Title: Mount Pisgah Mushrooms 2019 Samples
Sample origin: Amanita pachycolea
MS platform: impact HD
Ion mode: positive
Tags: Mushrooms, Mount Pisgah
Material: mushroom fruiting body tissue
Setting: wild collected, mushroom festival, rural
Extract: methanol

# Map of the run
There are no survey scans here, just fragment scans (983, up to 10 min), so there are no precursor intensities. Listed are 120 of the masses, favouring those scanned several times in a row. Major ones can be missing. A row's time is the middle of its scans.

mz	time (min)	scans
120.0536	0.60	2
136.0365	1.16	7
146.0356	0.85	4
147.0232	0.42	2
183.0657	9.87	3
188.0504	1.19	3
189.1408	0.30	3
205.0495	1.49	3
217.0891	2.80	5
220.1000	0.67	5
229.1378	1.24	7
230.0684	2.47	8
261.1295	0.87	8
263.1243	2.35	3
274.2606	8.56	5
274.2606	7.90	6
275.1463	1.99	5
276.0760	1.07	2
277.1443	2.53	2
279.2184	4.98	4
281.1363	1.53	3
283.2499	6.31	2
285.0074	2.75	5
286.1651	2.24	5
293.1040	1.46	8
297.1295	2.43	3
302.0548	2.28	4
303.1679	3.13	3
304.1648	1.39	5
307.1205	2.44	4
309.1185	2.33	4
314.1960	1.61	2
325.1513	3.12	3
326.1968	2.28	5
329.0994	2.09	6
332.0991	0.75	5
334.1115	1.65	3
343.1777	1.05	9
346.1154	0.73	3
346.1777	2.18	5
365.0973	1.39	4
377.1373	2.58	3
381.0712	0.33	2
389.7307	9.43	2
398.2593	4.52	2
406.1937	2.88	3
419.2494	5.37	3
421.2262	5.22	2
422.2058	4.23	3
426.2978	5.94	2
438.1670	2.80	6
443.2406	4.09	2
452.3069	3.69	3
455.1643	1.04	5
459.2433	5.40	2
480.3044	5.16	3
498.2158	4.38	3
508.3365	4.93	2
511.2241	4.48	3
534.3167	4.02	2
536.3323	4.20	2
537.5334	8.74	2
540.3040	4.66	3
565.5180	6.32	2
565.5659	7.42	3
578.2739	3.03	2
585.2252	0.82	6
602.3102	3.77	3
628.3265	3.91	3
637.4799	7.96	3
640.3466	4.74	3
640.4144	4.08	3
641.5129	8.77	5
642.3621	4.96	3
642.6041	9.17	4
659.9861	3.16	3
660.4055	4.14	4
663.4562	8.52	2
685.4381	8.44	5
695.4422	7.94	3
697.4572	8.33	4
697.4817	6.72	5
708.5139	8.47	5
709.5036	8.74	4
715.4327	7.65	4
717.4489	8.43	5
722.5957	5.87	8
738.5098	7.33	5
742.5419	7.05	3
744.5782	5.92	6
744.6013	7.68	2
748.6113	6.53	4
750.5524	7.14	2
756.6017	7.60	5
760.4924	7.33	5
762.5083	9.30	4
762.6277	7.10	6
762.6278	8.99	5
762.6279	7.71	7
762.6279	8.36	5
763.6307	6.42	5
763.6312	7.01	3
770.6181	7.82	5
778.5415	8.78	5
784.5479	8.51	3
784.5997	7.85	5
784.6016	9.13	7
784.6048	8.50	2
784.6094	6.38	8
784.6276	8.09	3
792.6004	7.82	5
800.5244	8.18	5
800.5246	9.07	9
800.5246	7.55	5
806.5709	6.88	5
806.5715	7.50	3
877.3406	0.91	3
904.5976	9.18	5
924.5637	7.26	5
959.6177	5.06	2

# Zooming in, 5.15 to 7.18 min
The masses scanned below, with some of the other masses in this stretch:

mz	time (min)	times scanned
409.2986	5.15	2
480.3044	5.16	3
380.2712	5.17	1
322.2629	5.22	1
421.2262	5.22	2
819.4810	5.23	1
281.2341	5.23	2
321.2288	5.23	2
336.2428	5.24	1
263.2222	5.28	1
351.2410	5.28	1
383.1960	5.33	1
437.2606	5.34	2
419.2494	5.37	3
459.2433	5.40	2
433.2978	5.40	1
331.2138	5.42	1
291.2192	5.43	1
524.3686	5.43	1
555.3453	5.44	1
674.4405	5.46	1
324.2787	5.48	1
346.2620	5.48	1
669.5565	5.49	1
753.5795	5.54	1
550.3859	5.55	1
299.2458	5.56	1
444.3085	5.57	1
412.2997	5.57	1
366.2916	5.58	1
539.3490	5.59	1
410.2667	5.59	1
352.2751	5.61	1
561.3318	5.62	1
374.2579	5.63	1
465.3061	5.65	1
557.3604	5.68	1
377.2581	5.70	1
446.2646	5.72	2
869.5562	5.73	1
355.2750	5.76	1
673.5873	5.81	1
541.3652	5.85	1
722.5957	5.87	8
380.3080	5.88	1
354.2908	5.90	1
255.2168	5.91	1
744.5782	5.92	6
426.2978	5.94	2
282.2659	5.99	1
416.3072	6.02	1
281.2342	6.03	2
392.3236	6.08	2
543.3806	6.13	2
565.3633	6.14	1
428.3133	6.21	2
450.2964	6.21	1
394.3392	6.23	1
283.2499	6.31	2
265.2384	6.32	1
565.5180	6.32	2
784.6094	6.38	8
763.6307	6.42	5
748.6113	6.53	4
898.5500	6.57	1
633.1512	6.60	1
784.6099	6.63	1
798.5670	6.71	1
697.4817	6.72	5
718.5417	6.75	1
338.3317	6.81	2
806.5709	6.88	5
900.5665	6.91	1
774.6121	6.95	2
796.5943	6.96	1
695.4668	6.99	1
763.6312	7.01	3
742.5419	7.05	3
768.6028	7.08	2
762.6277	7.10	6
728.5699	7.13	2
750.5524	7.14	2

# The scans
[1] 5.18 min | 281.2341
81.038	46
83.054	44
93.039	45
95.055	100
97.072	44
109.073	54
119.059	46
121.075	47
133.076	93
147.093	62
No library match. No formula scored well.

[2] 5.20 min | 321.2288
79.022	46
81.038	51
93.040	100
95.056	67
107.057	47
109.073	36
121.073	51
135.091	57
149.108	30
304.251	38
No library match. No formula scored well. Small ions: 135.091 C8H11N2+.

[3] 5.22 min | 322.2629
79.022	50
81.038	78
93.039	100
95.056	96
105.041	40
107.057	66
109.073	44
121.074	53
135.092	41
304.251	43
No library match. No formula scored well. Losses from the precursor: H2O to 304.251.

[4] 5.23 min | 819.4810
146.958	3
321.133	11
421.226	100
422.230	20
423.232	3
Ion formula probably C36H78NaO14P2+. This scan alone may not settle the call. Confidence 0.83.
Annotated peaks:
- 321.133 C17H21O6+

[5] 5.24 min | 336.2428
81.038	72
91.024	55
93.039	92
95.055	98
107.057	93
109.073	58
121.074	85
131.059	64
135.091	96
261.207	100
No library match. No formula scored well. Small ions: 135.091 C8H11N2+.

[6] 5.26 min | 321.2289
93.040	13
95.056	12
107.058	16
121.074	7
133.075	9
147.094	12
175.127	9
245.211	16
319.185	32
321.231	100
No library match. No formula scored well. Small ions: 133.075 C8H9N2+.

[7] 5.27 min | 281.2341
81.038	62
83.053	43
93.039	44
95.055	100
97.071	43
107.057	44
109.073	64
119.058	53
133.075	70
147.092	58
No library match. No formula scored well.

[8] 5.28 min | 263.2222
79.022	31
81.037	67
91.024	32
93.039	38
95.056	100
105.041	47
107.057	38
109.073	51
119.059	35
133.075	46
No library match. No formula scored well.

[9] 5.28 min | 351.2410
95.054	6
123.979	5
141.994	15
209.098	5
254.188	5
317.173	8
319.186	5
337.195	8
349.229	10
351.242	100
Ion formula probably C21H32N2NaO+. Another ion of the same compound would help confirm this.

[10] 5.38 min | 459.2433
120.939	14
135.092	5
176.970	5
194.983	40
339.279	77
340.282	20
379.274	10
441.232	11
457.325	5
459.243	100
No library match. No formula scored well. Losses from the precursor: H2O to 441.232. Small ions: 135.092 C8H11N2+.

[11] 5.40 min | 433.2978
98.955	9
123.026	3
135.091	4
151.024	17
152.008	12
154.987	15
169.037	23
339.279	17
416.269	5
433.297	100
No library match. No formula scored well. Losses from the precursor: NH3 to 416.269. Small ions: 135.091 C8H11N2+.

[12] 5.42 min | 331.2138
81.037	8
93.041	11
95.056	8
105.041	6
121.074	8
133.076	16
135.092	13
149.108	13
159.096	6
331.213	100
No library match. No formula scored well. Small ions: 133.076 C8H9N2+.

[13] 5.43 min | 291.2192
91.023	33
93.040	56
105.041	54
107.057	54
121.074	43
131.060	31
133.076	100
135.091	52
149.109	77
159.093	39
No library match. No formula scored well. Small ions: 135.091 C8H11N2+, 133.076 C8H9N2+, 131.060 C8H7N2+.

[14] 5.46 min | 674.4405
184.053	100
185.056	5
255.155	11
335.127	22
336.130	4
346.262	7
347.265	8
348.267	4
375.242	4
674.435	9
Ion formula probably C35H65NO9P+. Another ion of the same compound would help confirm this. Confidence 0.72.

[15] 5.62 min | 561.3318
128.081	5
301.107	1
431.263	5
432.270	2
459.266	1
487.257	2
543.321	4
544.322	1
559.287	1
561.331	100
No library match. No formula scored well. Losses from the precursor: H2O to 543.321. Small ions: 128.081 C5H10N3O+.

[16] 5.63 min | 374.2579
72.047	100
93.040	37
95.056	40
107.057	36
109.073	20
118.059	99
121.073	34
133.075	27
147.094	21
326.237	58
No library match. No formula scored well. Small ions: 133.075 C8H9N2+.

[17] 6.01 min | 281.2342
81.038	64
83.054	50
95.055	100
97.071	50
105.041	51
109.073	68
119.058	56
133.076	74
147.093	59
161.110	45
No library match. No formula scored well.

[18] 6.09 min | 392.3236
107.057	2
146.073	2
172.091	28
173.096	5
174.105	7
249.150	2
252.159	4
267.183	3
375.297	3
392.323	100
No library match. No formula scored well.

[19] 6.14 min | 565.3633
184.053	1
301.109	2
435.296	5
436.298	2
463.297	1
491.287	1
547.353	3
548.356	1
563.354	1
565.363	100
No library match. Candidate ion formulas, none certain: C27H54N2O8P+, score 0.48; C32H50N2NaO5+, score 0.20; C29H54KN2O6+, score 0.16. Losses from the precursor: H2O to 547.353.

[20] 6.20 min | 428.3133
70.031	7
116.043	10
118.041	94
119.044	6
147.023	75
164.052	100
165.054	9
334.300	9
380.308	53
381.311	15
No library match. No formula scored well. Losses from the precursor: CH4S to 380.308.

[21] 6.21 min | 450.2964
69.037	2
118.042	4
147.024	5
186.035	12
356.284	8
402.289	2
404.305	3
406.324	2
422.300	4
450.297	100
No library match. No formula scored well. Losses from the precursor: CO to 422.300.

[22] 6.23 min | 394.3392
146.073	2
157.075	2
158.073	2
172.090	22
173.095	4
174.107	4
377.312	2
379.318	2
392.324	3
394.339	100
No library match. No formula scored well. Losses from the precursor: NH3 to 377.312. Small ions: 157.075 C10H9N2+.

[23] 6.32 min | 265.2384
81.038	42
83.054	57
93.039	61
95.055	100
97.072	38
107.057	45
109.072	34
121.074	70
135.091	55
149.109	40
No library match. No formula scored well.

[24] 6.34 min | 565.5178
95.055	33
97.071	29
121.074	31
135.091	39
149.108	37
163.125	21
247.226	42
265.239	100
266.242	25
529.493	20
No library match. No formula scored well. Small ions: 135.091 C8H11N2+.

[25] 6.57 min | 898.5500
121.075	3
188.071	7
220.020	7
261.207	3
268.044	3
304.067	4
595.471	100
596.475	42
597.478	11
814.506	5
Ion formula probably C47H81NO13P+. Confidence 0.81.
Annotated peaks:
- 304.067 C11H14NO9+
- 188.071 C11H10NO2+

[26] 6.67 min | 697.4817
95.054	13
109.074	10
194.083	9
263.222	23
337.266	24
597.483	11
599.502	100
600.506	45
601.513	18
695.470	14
Ion C39H70O8P+, likely [M+H]+ of C39H69O8P; structure open. Confidence 0.91. Likely class: Glycerophospholipids.
Annotated peaks:
- 599.502 C39H67O4+ (loss of H3PO4)
- 263.222 C14H31O4+

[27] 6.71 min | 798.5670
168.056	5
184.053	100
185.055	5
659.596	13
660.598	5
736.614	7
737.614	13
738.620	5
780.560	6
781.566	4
Tentatively the lipid PC 36:4;O (C44H80NO9P, [M+H]+). Another ion of the same compound would help confirm this. Confidence 0.65.
Annotated peaks:
- 659.596 C43H79O4+

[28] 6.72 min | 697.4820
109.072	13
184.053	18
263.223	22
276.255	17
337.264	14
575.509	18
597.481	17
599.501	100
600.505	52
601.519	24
Ion C39H70O8P+, likely [M+H]+ of C39H69O8P; structure open. Confidence 0.91. Likely class: Glycerophospholipids.
Annotated peaks:
- 601.519 C39H69O4+ (loss of HO4P)
- 599.501 C39H67O4+ (loss of H3PO4)
- 263.223 C14H31O4+
- 184.053 C12H8O2+•

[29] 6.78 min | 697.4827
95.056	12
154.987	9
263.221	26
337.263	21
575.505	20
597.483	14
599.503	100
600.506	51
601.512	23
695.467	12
Ion C39H70O8P+, likely [M+H]+ of C39H69O8P; structure open. Confidence 0.91. Likely class: Glycerophospholipids.
Annotated peaks:
- 599.503 C39H67O4+ (loss of H3PO4)
- 575.505 C37H67O4+
- 263.221 C14H31O4+

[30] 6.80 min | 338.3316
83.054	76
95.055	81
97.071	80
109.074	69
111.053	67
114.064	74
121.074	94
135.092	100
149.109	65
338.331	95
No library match. No formula scored well. Small ions: 135.092 C8H11N2+.

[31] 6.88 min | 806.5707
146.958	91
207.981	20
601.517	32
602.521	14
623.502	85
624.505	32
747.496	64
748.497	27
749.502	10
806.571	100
Ion formula probably C46H81NO8P+. Confidence 0.67.
Annotated peaks:
- 806.571 C46H81NO8P+ (precursor)
- 747.496 C43H72O8P+ (loss of C3H9N)
- 601.517 C39H69O4+

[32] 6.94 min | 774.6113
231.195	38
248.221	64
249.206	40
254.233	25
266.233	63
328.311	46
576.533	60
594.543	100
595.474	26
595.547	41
Ion C43H84NO10+, likely [M+H]+ of C43H83NO10; structure open. Confidence 0.89.
Annotated peaks:
- 594.543 C37H72NO4+
- 576.533 C37H70NO3+
- 328.311 C24H40+•
- 249.206 C13H29O4+
- 248.221 C13H30NO3+
- 231.195 C13H27O3+

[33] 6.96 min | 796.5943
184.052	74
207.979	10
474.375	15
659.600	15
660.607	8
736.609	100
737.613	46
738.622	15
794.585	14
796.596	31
Appears at about the same time as scan 32, and the two masses fit one molecule, C43H83NO10, as [M+H]+ there and [M+Na]+ here. Probably HexCer 37:1;O4, C43H83NO10, as [M+Na]+. Another ion of the same compound would help confirm this. Confidence 0.86.
Annotated peaks:
- 796.596 C43H83NNaO10+ (precursor)
- 184.052 C12H8O2+•

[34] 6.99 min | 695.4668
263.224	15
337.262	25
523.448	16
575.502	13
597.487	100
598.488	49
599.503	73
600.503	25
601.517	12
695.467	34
Probably PA 34:2, C37H69O8P, as [M+Na]+. This scan alone may not settle the call. Confidence 0.80.
Annotated peaks:
- 695.467 C37H69NaO8P+ (precursor)
- 599.503 C37H68NaO4+ (loss of HO4P)
- 597.487 C37H66NaO4+ (loss of H3PO4)
- 575.502 C35H68NaO4+

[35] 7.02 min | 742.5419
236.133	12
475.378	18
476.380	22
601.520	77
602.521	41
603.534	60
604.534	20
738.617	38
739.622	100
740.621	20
Lipid: PE 36:3 (C41H76NO8P, [M+H]+).
Annotated peaks:
- 603.534 C39H71O4+
- 601.520 C39H69O4+
- 475.378 C30H51O4+

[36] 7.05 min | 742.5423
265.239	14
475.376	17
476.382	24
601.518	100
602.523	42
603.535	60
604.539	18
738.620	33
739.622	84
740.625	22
Fragments are those of a phosphatidylethanolamine. Mass fits PE 36:3, C41H76NO8P, as [M+H]+. Only the total of carbons and double bonds is known.
Annotated peaks:
- 603.535 C39H71O4+
- 601.518 C39H69O4+
- 475.376 C30H51O4+

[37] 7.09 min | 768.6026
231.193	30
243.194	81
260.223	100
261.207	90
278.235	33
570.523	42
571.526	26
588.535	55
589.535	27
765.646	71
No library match. No formula scored well. Losses from the precursor: C6H12O6 to 588.535.

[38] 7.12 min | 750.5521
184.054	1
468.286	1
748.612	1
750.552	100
Ion formula probably C43H76NO9+. This scan alone may not settle the call.

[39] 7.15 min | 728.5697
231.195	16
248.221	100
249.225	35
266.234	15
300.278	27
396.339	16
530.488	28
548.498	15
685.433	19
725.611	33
Probably HexCer 35:2;O3, C41H77NO9, as [M+H]+. Confidence 0.73.
Annotated peaks:
- 548.498 C39H64O+•
- 396.339 C28H44O+•
- 248.221 C13H30NO3+
- 231.195 C13H27O3+

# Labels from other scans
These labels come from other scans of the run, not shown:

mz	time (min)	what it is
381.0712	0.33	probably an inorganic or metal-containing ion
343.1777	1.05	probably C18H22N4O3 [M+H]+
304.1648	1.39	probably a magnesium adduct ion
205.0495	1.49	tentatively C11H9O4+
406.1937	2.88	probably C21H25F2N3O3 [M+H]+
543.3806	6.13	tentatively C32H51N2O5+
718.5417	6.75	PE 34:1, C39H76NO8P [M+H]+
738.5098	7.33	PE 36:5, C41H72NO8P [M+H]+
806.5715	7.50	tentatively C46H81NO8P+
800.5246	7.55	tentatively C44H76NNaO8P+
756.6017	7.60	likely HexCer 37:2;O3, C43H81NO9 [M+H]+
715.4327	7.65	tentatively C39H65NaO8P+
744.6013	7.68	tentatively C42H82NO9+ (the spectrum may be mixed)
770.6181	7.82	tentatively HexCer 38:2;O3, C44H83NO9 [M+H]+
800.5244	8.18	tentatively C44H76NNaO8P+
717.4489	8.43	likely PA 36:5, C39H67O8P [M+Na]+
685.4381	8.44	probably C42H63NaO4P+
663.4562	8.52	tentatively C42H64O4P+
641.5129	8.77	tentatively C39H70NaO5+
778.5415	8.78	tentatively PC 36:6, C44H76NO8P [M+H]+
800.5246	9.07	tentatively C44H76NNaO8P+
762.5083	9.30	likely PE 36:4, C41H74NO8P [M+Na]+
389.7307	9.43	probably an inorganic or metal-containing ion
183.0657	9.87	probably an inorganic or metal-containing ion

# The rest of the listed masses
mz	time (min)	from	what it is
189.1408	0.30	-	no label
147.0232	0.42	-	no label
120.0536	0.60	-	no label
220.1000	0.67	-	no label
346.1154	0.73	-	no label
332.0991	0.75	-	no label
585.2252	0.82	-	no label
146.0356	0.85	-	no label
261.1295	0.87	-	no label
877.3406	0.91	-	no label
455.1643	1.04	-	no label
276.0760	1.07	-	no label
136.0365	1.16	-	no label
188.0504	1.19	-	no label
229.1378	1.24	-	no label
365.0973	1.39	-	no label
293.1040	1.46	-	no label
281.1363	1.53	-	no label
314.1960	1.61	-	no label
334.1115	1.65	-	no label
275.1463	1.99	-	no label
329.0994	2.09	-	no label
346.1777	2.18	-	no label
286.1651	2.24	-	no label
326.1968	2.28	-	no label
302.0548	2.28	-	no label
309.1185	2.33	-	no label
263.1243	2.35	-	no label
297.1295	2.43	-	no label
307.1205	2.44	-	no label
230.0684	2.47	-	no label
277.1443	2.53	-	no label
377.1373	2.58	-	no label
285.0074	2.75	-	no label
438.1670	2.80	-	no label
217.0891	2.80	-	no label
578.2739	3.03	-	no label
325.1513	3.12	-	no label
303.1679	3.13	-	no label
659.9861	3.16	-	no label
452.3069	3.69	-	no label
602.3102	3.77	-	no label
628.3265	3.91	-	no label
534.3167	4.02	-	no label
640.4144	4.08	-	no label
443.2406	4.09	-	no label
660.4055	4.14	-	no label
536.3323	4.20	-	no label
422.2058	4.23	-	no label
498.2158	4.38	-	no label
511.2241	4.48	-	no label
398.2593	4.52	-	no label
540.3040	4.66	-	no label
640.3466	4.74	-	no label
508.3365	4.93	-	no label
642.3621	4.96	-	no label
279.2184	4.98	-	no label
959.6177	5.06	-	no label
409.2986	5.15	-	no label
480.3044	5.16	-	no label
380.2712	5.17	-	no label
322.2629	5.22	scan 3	no label
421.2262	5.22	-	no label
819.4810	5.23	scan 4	tentatively C36H78NaO14P2+
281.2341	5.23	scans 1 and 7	no label
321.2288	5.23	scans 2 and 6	no label
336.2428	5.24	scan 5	no label
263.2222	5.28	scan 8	no label
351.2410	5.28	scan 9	tentatively C21H32N2NaO+
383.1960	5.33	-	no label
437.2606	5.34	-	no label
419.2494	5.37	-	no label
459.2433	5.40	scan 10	no label
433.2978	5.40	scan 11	no label
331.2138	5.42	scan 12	no label
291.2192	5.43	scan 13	no label
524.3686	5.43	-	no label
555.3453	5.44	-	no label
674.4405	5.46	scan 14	tentatively C35H65NO9P+
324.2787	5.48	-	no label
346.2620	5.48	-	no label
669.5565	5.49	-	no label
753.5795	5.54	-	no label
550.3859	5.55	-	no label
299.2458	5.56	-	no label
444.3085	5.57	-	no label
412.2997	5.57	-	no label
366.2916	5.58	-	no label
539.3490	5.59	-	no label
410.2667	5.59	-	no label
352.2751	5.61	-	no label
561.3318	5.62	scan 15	no label
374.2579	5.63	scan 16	no label
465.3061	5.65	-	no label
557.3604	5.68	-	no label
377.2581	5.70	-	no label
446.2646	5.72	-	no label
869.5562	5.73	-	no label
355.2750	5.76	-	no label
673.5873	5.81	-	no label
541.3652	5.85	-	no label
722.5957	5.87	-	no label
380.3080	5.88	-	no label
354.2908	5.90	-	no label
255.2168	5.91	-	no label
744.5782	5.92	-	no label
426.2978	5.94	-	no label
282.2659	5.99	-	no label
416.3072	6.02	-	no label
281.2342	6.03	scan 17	no label
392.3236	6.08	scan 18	no label
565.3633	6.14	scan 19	no label
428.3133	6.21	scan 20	no label
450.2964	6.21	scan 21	no label
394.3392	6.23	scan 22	no label
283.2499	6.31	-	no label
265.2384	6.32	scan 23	no label
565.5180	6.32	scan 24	no label
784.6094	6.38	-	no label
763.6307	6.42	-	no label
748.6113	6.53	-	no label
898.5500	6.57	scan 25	tentatively C47H81NO13P+
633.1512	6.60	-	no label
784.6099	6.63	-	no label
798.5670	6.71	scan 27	tentatively PC 36:4;O, C44H80NO9P [M+H]+
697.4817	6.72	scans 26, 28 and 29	probably C39H69O8P [M+H]+
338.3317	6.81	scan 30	no label
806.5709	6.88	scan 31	tentatively C46H81NO8P+
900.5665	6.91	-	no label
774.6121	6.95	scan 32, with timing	probably [M+H]+ of the molecule that gives 796.5943 (likely HexCer 37:1;O4)
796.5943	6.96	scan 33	likely HexCer 37:1;O4, C43H83NO10 [M+Na]+
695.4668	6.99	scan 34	likely PA 34:2, C37H69O8P [M+Na]+
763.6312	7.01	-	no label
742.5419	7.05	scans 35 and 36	PE 36:3, C41H76NO8P [M+H]+
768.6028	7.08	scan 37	no label
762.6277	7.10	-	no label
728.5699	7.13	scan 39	likely HexCer 35:2;O3, C41H77NO9 [M+H]+
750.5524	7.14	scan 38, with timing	tentatively C43H76NO9+, though it may just be [M+Na]+ of the molecule that gives 728.5699 (likely HexCer 35:2;O3)
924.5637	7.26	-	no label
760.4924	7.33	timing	probably [M+Na]+ of the molecule that gives 738.5098 (PE 36:5)
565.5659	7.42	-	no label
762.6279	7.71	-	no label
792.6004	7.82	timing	probably [M+Na]+ of the molecule that gives 770.6181 (tentatively HexCer 38:2;O3)
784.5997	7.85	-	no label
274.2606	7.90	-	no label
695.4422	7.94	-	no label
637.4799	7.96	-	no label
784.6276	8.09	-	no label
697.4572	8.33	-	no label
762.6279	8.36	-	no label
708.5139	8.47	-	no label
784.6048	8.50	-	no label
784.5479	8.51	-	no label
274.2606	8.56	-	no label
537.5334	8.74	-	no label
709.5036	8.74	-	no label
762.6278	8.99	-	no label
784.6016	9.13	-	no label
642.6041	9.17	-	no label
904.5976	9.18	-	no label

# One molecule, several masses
- At 6.96 min, 2 masses probably come from one molecule, likely HexCer 37:1;O4 (C43H83NO10): 796.5943 [M+Na]+ and 774.6121 [M+H]+.
- At 7.33 min, 2 masses probably come from one molecule, PE 36:5 (C41H72NO8P): 738.5098 [M+H]+ and 760.4924 [M+Na]+.
- At 7.82 min, 2 masses probably come from one molecule, tentatively HexCer 38:2;O3 (C44H83NO9): 770.6181 [M+H]+ and 792.6004 [M+Na]+.